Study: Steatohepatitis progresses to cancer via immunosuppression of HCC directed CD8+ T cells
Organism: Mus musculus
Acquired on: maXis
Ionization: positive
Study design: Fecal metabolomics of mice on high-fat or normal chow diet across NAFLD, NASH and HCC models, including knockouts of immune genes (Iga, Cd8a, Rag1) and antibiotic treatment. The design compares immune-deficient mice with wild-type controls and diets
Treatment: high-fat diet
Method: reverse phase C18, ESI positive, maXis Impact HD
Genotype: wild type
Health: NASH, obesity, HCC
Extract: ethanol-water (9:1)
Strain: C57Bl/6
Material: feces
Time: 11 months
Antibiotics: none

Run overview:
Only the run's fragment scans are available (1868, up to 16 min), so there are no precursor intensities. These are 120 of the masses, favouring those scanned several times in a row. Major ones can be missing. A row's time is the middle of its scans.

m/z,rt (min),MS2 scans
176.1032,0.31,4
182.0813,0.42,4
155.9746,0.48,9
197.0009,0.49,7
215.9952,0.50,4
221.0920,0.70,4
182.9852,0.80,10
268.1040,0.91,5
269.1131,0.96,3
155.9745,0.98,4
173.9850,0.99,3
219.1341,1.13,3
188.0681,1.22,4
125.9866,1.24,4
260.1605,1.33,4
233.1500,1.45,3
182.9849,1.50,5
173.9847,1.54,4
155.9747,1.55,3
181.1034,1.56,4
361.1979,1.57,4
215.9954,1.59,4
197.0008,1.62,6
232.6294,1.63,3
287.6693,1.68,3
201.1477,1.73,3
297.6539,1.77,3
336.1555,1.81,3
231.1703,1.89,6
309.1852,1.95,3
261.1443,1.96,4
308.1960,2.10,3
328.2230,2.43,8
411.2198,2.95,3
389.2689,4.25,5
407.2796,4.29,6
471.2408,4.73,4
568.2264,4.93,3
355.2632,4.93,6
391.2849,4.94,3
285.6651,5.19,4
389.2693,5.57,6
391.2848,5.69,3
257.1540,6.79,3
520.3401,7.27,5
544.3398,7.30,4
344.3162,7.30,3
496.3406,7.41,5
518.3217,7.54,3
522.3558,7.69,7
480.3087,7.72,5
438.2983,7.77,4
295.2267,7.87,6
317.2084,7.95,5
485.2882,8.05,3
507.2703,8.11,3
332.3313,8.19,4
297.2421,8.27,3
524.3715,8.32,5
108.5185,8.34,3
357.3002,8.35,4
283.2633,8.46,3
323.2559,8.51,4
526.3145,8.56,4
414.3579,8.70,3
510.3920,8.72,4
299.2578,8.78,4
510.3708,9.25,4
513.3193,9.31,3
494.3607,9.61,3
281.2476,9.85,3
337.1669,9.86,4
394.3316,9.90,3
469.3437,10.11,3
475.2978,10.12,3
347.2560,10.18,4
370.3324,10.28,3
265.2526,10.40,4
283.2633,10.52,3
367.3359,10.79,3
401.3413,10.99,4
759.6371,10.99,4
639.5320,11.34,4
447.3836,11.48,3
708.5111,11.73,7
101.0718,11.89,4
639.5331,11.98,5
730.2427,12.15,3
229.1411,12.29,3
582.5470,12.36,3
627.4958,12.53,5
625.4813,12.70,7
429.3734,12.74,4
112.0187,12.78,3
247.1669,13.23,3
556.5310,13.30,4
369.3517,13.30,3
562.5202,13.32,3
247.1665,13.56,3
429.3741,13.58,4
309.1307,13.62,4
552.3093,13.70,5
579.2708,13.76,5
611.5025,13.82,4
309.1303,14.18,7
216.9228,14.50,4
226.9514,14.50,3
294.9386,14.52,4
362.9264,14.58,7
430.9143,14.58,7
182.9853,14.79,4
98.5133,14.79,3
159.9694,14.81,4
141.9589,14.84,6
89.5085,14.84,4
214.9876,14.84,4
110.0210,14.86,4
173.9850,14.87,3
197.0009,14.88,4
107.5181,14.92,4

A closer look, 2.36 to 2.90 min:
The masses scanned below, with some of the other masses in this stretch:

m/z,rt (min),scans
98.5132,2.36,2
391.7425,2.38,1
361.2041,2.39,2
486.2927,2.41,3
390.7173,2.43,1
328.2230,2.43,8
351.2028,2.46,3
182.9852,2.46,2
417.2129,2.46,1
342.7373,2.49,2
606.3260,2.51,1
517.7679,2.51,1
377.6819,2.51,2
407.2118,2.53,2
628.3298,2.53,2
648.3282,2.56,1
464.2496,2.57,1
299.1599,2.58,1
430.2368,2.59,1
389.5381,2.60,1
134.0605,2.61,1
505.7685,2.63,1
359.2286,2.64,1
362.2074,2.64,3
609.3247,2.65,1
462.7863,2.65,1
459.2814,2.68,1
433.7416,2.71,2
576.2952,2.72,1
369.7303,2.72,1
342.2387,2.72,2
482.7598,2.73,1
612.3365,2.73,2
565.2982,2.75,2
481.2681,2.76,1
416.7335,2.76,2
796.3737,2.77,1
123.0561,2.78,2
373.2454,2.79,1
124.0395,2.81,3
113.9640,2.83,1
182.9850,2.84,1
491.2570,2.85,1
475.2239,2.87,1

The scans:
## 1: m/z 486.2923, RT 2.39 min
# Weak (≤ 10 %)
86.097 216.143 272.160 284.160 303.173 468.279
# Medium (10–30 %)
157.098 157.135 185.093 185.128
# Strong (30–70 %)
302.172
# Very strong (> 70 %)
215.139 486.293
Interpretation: C22H40N5O7+; most likely C22H39N5O7 as [M+H]+. No structure assigned. Estimated probability 0.98. Likely class: Polypeptides.
Peak formulas, by exact mass:
  486.293: C22H40N5O7+ precursor
  302.172: C13H24N3O5+ (C9H16N2O2 lost)
  284.160: C13H22N3O4+
  215.139: C10H19N2O3+
  185.128: C9H17N2O2+
  185.093: C8H13N2O3+
  157.135: C8H17N2O+
  157.098: C7H13N2O2+
  86.097: C5H12N+
Ranked candidates for C22H39N5O7 [M+H]+:
  CC(C)CC(N)C(=O)NC(C)C(=O)NC(CO)C(=O)N1CCCC1C(=O)NC(C(=O)O)C(C)C (in silico) (0.09)
  CC(C)CC(NC(=O)C(C)N)C(=O)NC(CO)C(=O)N1CCCC1C(=O)NC(C(=O)O)C(C)C (in silico) (0.03)
  other (0.88)

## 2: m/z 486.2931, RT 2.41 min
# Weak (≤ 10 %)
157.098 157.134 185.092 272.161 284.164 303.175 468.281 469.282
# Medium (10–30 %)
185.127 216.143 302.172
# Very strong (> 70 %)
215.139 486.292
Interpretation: C22H40N5O7+; most likely C22H39N5O7 as [M+H]+. No structure assigned. Estimated probability 0.96. Likely class: Polypeptides.
Peak formulas, by exact mass:
  486.292: C22H40N5O7+ precursor
  302.172: C13H24N3O5+ (C9H16N2O2 lost)
  272.161: C12H22N3O4+
  215.139: C10H19N2O3+
  185.092: C8H13N2O3+
  157.134: C8H17N2O+
  157.098: C7H13N2O2+
Ranked candidates for C22H39N5O7 [M+H]+:
  CC(C)CC(N)C(=O)NC(C)C(=O)NC(CO)C(=O)N1CCCC1C(=O)NC(C(=O)O)C(C)C (in silico) (0.09)
  CC(C)CC(NC(=O)C(C)N)C(=O)NC(CO)C(=O)N1CCCC1C(=O)NC(C(=O)O)C(C)C (in silico) (0.03)
  other (0.88)

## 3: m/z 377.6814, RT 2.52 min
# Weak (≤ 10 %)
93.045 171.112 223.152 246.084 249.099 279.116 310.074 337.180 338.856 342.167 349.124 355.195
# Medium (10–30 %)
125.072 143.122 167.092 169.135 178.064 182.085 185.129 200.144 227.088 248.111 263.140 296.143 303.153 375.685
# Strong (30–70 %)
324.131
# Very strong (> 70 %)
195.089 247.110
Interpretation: Fragments with one fitting formula: 169.135 C9H17N2O+, 167.092 C6H15O5+, 125.072 C6H9N2O+, 93.045 C5H5N2+.

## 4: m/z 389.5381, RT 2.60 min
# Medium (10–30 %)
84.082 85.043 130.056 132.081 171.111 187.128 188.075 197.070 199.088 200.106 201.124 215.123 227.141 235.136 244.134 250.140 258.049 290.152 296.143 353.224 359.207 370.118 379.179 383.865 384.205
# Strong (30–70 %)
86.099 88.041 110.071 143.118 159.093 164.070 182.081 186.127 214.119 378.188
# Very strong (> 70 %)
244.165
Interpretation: Fragments with one fitting formula: 159.093 C10H11N2+, 132.081 C9H10N+, 110.071 C5H8N3+. Often a marker: 159.093 (tryptophan immonium), 110.071 (histidine immonium); isomers are possible.

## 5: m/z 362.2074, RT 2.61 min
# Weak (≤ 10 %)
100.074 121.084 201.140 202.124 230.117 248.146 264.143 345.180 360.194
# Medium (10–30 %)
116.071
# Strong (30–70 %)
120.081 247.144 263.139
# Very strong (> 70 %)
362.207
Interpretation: Tentatively Val-Phe-Pro, CC(C)C(N)C(=O)NC(Cc1ccccc1)C(=O)N1CCCC1C(=O)O or a related isomer (C19H27N3O4, [M+H]+). Estimated probability 0.52. Likely class: Carboxylic acids and derivatives.
Peak formulas, by exact mass:
  362.207: C19H28N3O4+ precursor
  247.144: C14H19N2O2+ (C5H9NO2 lost)
  230.117: C14H16NO2+ (C5H12N2O2 lost)
  202.124: C13H16NO+ (C6H12N2O3 lost)
  201.140: C13H17N2+ (C6H11NO4 lost)
  120.081: C8H10N+
  116.071: C5H10NO2+

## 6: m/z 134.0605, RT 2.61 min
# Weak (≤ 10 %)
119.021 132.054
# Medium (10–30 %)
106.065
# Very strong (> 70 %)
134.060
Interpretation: Ion formula probably C8H8NO+.

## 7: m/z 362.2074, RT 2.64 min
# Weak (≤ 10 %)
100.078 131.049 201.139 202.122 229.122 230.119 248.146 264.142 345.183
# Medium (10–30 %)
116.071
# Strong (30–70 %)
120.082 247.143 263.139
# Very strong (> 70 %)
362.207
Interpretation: The ion is C19H28N3O4+. Estimated probability 0.99. Likely class: Carboxylic acids and derivatives.
Peak formulas, by exact mass:
  362.207: C19H28N3O4+ precursor
  345.183: C19H25N2O4+ (NH3 lost)
  263.139: C14H19N2O3+ (C5H9NO lost)
  229.122: C15H17O2+ (C4H11N3O2 lost)
  202.122: C13H16NO+ (C6H12N2O3 lost)
  201.139: C13H17N2+ (C6H11NO4 lost)
  131.049: C9H7O+
  120.082: C8H10N+
  116.071: C5H10NO2+

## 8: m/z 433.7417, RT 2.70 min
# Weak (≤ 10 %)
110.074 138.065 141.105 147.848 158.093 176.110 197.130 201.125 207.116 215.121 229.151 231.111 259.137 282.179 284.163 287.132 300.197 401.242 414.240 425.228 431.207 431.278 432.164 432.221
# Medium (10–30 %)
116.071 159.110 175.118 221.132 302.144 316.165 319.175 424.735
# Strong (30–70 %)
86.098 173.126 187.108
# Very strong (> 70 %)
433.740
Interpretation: Fragments with one fitting formula: 158.093 C6H12N3O2+, 116.071 C5H10NO2+.

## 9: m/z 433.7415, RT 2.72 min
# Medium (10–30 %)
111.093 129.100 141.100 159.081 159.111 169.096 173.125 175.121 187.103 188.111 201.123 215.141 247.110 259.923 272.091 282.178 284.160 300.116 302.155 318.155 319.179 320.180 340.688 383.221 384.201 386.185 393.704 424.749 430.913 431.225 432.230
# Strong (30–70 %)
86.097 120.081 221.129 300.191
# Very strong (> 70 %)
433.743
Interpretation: Fragments with one fitting formula: 120.081 C8H10N+, 86.097 C5H12N+. Often a marker: 120.081 (phenylalanine immonium), 86.097 (leucine or isoleucine immonium); isomers are possible.

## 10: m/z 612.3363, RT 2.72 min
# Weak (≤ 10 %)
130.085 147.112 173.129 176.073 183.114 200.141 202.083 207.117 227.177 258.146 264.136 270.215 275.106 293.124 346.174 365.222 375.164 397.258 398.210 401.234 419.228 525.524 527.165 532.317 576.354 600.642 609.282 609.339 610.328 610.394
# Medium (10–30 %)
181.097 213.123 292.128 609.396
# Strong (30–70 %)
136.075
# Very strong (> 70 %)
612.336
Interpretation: The ion is C30H47N5NaO7+. This ion alone may not settle the call. Estimated probability 0.90.
Peak formulas, by exact mass:
  612.336: C30H47N5NaO7+ precursor
  419.228: C19H32N4NaO5+ (C11H15NO2 lost)
  398.210: C22H28N3O4+
  375.164: C16H24N4NaO5+
  293.124: C11H18N4NaO4+
  292.128: C12H19N3NaO4+
  275.106: C17H16NaO2+
  270.215: C12H29N3NaO2+
  264.136: C16H19NNaO+
  258.146: C11H20N3O4+
  213.123: C8H15N5O2+•
  207.117: C16H15+
  202.083: C7H12N3O4+
  200.141: C12H19NNa+
  183.114: C9H15N2O2+
  181.097: C7H11N5O+•
  173.129: C8H17N2O2+
  136.075: C8H10NO+

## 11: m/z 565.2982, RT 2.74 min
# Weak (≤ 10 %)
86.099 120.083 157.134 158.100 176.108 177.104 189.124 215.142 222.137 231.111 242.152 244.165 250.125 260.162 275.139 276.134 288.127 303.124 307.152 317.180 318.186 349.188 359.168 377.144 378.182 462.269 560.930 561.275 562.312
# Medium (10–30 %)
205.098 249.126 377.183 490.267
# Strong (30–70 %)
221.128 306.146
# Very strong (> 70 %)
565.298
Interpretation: C26H41N6O8+; most likely C26H40N6O8 as [M+H]+. No structure assigned. Estimated probability 0.97.
Peak formulas, by exact mass:
  565.298: C26H41N6O8+ precursor
  490.267: C24H36N5O6+ (C2H5NO2 lost)
  377.183: C18H25N4O5+ (C8H16N2O3 lost)
  377.144: C12H21N6O8+ (C14H20 lost)
  359.168: C13H23N6O6+
  317.180: C8H25N6O7+
  306.146: C15H20N3O4+
  276.134: C14H18N3O3+
  260.162: C11H22N3O4+
  221.128: C12H17N2O2+
  205.098: C11H13N2O2+
  189.124: C8H17N2O3+
  176.108: C11H14NO+
  157.134: C8H17N2O+

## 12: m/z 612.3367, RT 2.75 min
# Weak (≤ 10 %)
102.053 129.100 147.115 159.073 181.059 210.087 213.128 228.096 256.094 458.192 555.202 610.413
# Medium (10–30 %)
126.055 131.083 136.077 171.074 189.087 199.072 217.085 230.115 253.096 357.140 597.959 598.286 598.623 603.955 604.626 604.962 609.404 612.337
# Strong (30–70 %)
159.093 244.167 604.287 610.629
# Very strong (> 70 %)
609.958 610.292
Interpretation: The ion is C30H47N5NaO7+. This ion alone may not settle the call. Some main peaks are unassigned, so the spectrum may be mixed.

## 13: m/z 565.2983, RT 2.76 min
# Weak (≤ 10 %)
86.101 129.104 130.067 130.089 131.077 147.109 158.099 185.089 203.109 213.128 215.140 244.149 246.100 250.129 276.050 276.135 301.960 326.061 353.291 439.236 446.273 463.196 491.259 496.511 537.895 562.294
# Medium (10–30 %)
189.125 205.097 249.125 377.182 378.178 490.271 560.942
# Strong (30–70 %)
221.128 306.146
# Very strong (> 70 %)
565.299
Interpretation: C26H41N6O8+; most likely C26H40N6O8 as [M+H]+. No structure assigned. Estimated probability 0.92. Likely class: Polypeptides. A better scan would help confirm this.
Peak formulas, by exact mass:
  565.299: C26H41N6O8+ precursor
  463.196: C20H27N6O7+ (C6H14O lost)
  439.236: C24H31N4O4+
  378.178: C17H24N5O5+ (C9H17NO3 lost)
  377.182: C18H25N4O5+ (C8H16N2O3 lost)
  353.291: C19H37N4O2+
  306.146: C15H20N3O4+
  276.135: C14H18N3O3+
  276.050: C13H10NO6+
  221.128: C12H17N2O2+
  215.140: C10H19N2O3+
  213.128: C15H17O+
  205.097: C11H13N2O2+
  189.125: C8H17N2O3+

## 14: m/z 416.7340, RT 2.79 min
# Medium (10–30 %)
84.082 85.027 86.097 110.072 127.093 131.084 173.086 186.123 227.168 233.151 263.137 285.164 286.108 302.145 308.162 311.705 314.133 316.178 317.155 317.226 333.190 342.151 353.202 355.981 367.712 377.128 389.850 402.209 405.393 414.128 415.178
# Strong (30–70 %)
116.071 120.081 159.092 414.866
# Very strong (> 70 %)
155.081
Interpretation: Fragments with one fitting formula: 159.092 C10H11N2+, 120.081 C8H10N+, 116.071 C5H10NO2+, 86.097 C5H12N+, 84.082 C5H10N+. Often a marker: 159.092 (tryptophan immonium), 120.081 (phenylalanine immonium), 86.097 (leucine or isoleucine immonium); isomers are possible.

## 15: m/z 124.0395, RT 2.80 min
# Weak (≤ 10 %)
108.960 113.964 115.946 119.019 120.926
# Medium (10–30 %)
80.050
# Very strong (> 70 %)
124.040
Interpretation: [M+H]+ of C6H5NO2; best candidate, uncertain: nicotinic acid, O=C(O)c1cccnc1.

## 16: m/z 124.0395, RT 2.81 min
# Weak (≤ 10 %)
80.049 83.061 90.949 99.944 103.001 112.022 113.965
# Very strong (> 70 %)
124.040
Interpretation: Ion formula probably C6H6NO2+.

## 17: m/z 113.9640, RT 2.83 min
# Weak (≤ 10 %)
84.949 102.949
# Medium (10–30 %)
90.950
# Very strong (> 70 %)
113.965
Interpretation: Likely inorganic or metal-containing ion. A better scan would help confirm this. Estimated probability 0.77.

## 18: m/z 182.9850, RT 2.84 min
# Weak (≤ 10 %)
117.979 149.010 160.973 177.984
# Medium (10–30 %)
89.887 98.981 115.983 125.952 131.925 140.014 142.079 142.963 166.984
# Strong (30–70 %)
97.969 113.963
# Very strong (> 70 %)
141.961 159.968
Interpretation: Likely inorganic or metal-containing ion. Estimated probability 0.80.

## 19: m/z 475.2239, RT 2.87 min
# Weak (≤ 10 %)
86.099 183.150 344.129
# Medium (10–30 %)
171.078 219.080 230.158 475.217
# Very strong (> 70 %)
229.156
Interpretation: C20H35N4O7S+; most likely C20H34N4O7S as [M+H]+. No structure assigned. Estimated probability 0.93.
Peak formulas, by exact mass:
  344.129: C14H22N3O5S+ (C6H13NO2 lost)
  229.156: C11H21N2O3+
  219.080: C8H15N2O3S+
  183.150: C10H19N2O+
  171.078: C7H11N2O3+
Ranked candidates for C20H34N4O7S [M+H]+:
  CCC(C)C(NC(=O)C1CCCN1C(=O)C(CCSC)NC(=O)C(N)CC(=O)O)C(=O)O (in silico) (0.09)
  CSCCC(NC(=O)C(N)CC(=O)O)C(=O)N1CCCC1C(=O)NC(CC(C)C)C(=O)O (in silico) (0.03)
  other (0.88)

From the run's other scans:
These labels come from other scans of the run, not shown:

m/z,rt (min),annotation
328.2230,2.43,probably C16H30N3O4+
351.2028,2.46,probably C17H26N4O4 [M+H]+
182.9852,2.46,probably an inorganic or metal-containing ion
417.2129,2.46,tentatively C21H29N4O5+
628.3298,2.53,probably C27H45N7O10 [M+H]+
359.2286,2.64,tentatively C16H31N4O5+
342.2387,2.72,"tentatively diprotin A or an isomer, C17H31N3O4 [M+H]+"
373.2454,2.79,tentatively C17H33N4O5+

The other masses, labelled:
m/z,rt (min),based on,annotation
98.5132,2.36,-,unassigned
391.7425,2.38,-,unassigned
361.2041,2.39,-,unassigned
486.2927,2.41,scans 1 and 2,probably C22H39N5O7 [M+H]+
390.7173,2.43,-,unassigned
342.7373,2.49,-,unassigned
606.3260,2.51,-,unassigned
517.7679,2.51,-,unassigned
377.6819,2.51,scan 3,unassigned
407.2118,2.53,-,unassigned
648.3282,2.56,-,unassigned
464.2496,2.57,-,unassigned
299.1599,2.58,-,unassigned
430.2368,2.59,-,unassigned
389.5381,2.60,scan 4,unassigned
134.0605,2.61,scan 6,tentatively C8H8NO+
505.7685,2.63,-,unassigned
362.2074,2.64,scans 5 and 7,"tentatively Val-Phe-Pro or an isomer, C19H27N3O4 [M+H]+"
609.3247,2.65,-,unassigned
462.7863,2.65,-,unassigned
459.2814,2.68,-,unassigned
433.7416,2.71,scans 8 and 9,unassigned
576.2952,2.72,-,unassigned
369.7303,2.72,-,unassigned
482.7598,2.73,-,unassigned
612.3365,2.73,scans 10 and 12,probably C30H47N5NaO7+
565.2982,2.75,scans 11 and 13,probably C26H40N6O8 [M+H]+
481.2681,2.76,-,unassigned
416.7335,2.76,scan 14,unassigned
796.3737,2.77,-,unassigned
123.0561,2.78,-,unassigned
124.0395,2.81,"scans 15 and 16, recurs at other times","tentatively nicotinic acid, C6H5NO2 [M+H]+ (perhaps background, or a peak's tail)"
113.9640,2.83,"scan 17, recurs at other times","probably an inorganic or metal-containing ion (perhaps background, or a peak's tail)"
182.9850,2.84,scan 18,probably an inorganic or metal-containing ion
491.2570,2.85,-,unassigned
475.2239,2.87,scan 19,probably C20H34N4O7S [M+H]+